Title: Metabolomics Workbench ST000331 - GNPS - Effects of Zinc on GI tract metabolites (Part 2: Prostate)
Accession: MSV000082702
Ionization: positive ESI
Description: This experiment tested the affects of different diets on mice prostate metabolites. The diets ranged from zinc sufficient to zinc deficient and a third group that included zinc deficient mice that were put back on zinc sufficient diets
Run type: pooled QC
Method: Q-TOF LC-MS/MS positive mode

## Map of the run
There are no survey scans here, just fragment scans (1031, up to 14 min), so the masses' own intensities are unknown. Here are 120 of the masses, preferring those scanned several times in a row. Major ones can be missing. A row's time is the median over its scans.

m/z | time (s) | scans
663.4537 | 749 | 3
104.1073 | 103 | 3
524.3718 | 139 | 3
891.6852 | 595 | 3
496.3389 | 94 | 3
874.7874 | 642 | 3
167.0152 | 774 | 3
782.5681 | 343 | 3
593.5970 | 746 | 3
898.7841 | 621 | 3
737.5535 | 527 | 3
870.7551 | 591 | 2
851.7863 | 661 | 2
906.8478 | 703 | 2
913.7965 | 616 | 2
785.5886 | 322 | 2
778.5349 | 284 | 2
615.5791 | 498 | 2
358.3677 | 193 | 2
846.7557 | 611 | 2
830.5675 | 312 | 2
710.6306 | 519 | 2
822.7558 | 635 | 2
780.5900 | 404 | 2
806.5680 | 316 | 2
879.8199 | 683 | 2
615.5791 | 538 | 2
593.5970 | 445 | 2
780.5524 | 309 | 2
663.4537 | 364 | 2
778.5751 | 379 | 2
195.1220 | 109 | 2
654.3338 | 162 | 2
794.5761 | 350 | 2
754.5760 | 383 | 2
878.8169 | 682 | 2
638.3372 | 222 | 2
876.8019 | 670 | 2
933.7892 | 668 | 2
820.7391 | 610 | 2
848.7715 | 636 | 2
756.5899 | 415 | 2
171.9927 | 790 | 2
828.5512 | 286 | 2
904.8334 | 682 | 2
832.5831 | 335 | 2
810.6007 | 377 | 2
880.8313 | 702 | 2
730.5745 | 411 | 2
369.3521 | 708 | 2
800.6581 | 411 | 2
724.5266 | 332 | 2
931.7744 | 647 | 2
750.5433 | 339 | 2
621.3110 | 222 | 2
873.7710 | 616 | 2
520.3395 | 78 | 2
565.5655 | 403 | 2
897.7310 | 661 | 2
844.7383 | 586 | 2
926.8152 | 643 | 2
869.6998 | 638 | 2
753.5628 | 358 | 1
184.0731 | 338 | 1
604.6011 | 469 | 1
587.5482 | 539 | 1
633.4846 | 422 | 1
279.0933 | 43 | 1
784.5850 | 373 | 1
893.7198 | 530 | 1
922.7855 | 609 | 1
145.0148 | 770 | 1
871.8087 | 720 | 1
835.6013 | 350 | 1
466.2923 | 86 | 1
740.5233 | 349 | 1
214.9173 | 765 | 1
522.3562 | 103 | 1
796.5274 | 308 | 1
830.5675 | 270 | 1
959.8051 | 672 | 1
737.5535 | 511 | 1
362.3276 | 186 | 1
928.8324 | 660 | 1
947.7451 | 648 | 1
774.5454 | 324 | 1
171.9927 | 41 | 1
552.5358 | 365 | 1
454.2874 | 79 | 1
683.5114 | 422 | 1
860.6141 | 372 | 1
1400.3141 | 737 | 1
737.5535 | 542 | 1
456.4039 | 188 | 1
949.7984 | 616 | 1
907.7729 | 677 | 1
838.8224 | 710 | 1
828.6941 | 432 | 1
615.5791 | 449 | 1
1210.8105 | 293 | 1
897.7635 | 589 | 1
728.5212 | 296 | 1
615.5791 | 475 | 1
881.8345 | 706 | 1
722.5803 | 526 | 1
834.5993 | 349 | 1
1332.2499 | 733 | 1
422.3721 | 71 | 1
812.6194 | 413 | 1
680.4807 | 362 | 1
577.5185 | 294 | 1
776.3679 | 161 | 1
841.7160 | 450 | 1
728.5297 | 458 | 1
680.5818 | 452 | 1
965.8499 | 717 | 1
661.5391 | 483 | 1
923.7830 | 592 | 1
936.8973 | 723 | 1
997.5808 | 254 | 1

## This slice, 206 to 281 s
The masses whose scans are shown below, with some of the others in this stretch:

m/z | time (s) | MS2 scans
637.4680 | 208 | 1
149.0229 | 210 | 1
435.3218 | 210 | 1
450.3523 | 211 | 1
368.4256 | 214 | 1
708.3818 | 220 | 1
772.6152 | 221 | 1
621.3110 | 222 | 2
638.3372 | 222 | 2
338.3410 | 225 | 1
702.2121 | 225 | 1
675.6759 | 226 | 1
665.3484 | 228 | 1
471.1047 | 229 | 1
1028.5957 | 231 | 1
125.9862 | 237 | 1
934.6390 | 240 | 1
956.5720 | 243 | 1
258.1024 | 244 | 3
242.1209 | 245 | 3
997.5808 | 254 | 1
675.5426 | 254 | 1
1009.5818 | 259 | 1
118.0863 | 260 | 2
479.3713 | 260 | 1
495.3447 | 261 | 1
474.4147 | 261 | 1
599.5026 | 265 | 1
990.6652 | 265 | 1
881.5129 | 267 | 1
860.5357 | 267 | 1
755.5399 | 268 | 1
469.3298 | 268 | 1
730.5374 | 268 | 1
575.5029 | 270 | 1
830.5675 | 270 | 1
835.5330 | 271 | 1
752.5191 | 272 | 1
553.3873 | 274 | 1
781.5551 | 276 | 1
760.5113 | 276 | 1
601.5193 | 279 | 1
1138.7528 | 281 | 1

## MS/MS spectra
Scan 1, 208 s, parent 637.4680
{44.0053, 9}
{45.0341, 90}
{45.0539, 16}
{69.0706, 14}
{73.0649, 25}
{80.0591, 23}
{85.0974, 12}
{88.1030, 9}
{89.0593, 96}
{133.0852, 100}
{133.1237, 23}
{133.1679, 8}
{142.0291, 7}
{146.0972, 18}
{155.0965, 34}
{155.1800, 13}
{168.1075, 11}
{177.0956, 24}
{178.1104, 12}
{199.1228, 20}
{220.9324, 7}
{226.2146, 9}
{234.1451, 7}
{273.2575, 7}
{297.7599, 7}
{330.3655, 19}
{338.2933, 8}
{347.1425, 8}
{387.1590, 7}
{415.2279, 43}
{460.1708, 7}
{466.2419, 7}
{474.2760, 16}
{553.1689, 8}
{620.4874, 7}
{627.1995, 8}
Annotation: Not annotated.

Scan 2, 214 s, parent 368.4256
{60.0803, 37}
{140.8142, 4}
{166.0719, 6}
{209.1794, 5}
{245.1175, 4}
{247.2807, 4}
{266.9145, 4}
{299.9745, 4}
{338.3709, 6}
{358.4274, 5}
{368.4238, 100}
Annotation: Formula candidates: C25H54N+, score 0.13.

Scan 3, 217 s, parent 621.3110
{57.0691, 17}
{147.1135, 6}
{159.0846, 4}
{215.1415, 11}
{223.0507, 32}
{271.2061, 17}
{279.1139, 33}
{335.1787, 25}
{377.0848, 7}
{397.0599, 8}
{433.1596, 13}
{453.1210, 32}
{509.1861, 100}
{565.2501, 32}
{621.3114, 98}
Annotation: Ion C33H51O7P2+, likely [M+H]+ of C33H50O7P2; structure open. Estimated probability 0.94. Class: Benzene and substituted derivatives.
Peaks:
57.0691 C4H9+
271.2061 C19H27O+
279.1139 C15H20O3P+
335.1787 C26H23+
397.0599 C17H19O7P2+
509.1861 C25H35O7P2+ loss of C8H16
621.3114 precursor

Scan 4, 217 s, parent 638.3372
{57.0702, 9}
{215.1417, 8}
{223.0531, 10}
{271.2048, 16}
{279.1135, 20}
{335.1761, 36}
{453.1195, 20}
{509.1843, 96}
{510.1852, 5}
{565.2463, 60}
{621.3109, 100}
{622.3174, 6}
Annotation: Appears at about the same time as scan 3, and together they fit one molecule, C33H50O7P2, as [M+H]+ there and [M+NH4]+ here. So this ion is probably C33H54NO7P2+.
Possible structures for C33H50O7P2 [M+NH4]+ (probability):
0.39 CC(C)(C)c1ccc(OP2OCC3(CO2)COP(=O)(Oc2ccc(C(C)(C)C)cc2C(C)(C)C)OC3)c(C(C)(C)C)c1
0.61 something else
Peaks:
57.0702 C4H9+
271.2048 C19H27O+
279.1135 C15H20O3P+
335.1761 C19H28O3P+
509.1843 C25H35O7P2+ loss of C8H19N
565.2463 C29H43O7P2+ loss of C4H11N
621.3109 C33H51O7P2+ loss of NH3

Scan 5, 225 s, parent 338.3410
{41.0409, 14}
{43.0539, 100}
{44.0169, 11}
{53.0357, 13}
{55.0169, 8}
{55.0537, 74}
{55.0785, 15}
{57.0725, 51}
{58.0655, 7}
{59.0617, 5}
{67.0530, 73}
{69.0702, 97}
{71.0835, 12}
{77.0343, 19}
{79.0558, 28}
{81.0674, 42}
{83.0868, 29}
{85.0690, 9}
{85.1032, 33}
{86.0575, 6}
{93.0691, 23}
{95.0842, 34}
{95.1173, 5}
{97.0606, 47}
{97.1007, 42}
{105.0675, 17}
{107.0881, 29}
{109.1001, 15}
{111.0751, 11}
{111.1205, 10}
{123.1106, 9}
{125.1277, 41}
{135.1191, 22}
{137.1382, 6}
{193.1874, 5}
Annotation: Not annotated.

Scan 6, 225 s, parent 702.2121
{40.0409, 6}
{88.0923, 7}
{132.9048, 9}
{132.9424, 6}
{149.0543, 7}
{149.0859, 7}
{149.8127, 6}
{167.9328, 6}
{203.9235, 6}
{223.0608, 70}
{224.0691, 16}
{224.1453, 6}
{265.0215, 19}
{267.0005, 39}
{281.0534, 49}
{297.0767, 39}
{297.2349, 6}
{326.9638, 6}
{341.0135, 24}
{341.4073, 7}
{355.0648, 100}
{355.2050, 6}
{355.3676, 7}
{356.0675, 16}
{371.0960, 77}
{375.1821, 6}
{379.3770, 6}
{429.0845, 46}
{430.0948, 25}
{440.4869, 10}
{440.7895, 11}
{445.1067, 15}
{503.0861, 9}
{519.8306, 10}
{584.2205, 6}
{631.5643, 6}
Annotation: Likely siloxane background ion. Estimated probability 0.95.

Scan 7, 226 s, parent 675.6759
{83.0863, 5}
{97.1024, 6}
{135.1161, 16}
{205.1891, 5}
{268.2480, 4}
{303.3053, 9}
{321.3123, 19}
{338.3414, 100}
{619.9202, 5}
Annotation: Possibly a dimer of the ion at 338.3414. Formula candidates: C44H87N2O2+, score 0.08.

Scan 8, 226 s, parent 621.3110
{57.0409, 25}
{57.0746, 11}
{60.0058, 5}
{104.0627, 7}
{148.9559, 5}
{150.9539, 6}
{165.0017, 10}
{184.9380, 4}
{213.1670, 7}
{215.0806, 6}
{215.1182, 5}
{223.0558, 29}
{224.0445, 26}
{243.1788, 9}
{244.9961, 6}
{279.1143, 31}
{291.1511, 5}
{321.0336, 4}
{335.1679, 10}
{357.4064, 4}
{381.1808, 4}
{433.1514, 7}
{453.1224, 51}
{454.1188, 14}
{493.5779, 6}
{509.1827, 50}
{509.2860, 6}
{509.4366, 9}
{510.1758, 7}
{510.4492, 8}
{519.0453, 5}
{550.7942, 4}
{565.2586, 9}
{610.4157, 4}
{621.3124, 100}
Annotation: Best ion formula, uncertain: C33H51O7P2+. A better scan would help confirm this.

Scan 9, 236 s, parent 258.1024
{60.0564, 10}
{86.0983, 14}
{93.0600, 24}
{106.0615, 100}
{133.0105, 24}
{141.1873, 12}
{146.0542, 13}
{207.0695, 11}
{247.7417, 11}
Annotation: Unknown.

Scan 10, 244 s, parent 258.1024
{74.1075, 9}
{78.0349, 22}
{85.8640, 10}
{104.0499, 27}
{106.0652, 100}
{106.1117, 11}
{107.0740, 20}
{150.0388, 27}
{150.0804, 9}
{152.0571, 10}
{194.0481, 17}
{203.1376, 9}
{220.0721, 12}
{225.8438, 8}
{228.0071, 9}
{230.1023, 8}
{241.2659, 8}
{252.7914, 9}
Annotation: No confident match or formula.

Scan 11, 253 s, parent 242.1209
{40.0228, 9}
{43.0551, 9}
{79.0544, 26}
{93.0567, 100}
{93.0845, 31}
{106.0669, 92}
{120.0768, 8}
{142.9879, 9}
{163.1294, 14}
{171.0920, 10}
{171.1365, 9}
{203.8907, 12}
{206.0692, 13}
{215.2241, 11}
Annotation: Not annotated.

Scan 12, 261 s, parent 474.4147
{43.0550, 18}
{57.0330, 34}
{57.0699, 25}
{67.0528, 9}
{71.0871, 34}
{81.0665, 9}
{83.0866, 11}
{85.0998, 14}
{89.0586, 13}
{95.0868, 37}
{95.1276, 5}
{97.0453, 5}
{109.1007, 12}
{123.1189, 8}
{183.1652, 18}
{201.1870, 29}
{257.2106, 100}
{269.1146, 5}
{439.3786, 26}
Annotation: Lipid: DG 12:0_12:0 (C27H52O5, [M+NH4]+).
Peaks:
43.0550 C3H7+
57.0330 C3H5O+
57.0699 C4H9+
109.1007 C8H13+
257.2106 C15H29O3+
439.3786 C27H51O4+ loss of H2O + NH3

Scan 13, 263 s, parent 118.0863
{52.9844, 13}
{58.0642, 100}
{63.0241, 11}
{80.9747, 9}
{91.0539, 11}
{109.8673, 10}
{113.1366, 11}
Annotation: Mass differences fit C2H4O2 to 58.0642.

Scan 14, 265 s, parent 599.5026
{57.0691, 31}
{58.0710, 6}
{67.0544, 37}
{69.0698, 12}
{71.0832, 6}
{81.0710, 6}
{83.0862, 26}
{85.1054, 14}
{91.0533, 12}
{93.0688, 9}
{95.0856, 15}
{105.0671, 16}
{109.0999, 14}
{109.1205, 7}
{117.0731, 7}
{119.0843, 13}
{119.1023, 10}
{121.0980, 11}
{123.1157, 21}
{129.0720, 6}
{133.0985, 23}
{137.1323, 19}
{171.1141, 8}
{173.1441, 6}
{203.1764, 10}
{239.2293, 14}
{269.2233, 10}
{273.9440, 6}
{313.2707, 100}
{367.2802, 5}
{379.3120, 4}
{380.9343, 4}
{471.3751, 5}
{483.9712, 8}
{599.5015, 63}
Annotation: No confident match or formula.

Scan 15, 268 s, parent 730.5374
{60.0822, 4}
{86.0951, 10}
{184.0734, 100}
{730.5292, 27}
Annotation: Fragments are those of a phosphatidylcholine. Mass fits PC 32:2, C40H76NO8P, as [M+H]+.
Peaks:
184.0734 C5H15NO4P+

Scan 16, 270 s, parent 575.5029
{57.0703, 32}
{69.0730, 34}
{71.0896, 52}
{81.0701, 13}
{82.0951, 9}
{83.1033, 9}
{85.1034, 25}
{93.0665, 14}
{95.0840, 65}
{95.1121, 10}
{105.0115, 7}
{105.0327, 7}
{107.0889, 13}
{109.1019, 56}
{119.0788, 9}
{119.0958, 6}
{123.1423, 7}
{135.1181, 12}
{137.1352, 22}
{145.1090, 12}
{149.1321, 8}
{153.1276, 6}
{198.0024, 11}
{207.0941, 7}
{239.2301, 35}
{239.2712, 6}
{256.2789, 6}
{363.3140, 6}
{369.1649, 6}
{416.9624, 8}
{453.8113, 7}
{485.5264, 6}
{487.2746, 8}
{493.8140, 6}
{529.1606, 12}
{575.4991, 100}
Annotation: Not annotated.

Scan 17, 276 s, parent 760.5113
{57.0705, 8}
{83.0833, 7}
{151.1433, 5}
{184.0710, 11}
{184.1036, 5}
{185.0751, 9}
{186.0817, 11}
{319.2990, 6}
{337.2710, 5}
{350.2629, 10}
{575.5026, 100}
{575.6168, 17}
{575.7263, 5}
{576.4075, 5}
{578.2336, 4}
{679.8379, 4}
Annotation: Lipid: PS 34:2 (C40H74NO10P, [M+H]+).
Peaks:
57.0705 C4H9+
319.2990 C22H39O+
575.5026 C37H67O4+ loss of C3H8NO6P

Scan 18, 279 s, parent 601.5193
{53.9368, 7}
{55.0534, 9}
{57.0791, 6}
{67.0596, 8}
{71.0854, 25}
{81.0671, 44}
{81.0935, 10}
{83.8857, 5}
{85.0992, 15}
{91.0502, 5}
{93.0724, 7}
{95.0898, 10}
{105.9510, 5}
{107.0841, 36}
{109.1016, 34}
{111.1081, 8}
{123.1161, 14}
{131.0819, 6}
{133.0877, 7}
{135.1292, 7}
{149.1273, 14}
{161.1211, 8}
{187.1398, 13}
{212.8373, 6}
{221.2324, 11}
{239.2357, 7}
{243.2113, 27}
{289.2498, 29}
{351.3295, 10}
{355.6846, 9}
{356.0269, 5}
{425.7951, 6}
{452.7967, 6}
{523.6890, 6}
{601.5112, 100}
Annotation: No annotation.

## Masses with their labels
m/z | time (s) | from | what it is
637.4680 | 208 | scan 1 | not assigned
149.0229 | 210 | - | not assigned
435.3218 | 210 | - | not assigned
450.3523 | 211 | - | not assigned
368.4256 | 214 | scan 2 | not assigned
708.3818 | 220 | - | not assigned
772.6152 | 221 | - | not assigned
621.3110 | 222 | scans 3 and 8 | probably C33H50O7P2 [M+H]+
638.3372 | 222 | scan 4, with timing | probably [M+NH4]+ of the molecule that gives 621.3110 (C33H50O7P2)
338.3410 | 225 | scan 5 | not assigned
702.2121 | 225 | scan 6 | probably a siloxane background ion
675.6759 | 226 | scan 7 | not assigned
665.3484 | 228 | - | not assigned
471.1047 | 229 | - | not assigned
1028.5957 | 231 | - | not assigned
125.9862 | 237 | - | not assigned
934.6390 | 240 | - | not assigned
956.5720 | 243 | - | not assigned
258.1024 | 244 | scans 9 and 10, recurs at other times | not assigned (perhaps background, or a peak's tail)
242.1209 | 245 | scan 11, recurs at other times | not assigned (perhaps background, or a peak's tail)
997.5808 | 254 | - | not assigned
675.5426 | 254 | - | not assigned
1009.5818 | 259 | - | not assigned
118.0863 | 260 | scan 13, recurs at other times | not assigned (perhaps background, or a peak's tail)
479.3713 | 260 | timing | probably [M+Na]+ of the molecule that gives 474.4147 (DG 12:0_12:0)
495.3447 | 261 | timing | probably [M+K]+ of the molecule that gives 474.4147 (DG 12:0_12:0)
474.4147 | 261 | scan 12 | DG 12:0_12:0, C27H52O5 [M+NH4]+
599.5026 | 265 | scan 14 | not assigned
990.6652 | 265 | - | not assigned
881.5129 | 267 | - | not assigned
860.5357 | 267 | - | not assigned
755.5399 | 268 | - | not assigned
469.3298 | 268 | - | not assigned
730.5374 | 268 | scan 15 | PC 32:2, C40H76NO8P [M+H]+
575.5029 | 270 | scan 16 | not assigned
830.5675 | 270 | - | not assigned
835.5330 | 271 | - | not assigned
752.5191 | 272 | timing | probably [M+Na]+ of the molecule that gives 730.5374 (PC 32:2)
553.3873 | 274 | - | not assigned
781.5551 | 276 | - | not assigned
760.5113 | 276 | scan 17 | PS 34:2, C40H74NO10P [M+H]+
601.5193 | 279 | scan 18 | not assigned
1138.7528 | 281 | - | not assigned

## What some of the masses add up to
- At 222 s, 2 masses probably come from one molecule, C33H50O7P2: 621.3110 [M+H]+ and 638.3372 [M+NH4]+.
- At 261 s, 3 masses probably come from one molecule, DG 12:0_12:0 (C27H52O5): 474.4147 [M+NH4]+, 479.3713 [M+Na]+ and 495.3447 [M+K]+.
- At 268 s, 2 masses probably come from one molecule, PC 32:2 (C40H76NO8P): 730.5374 [M+H]+ and 752.5191 [M+Na]+.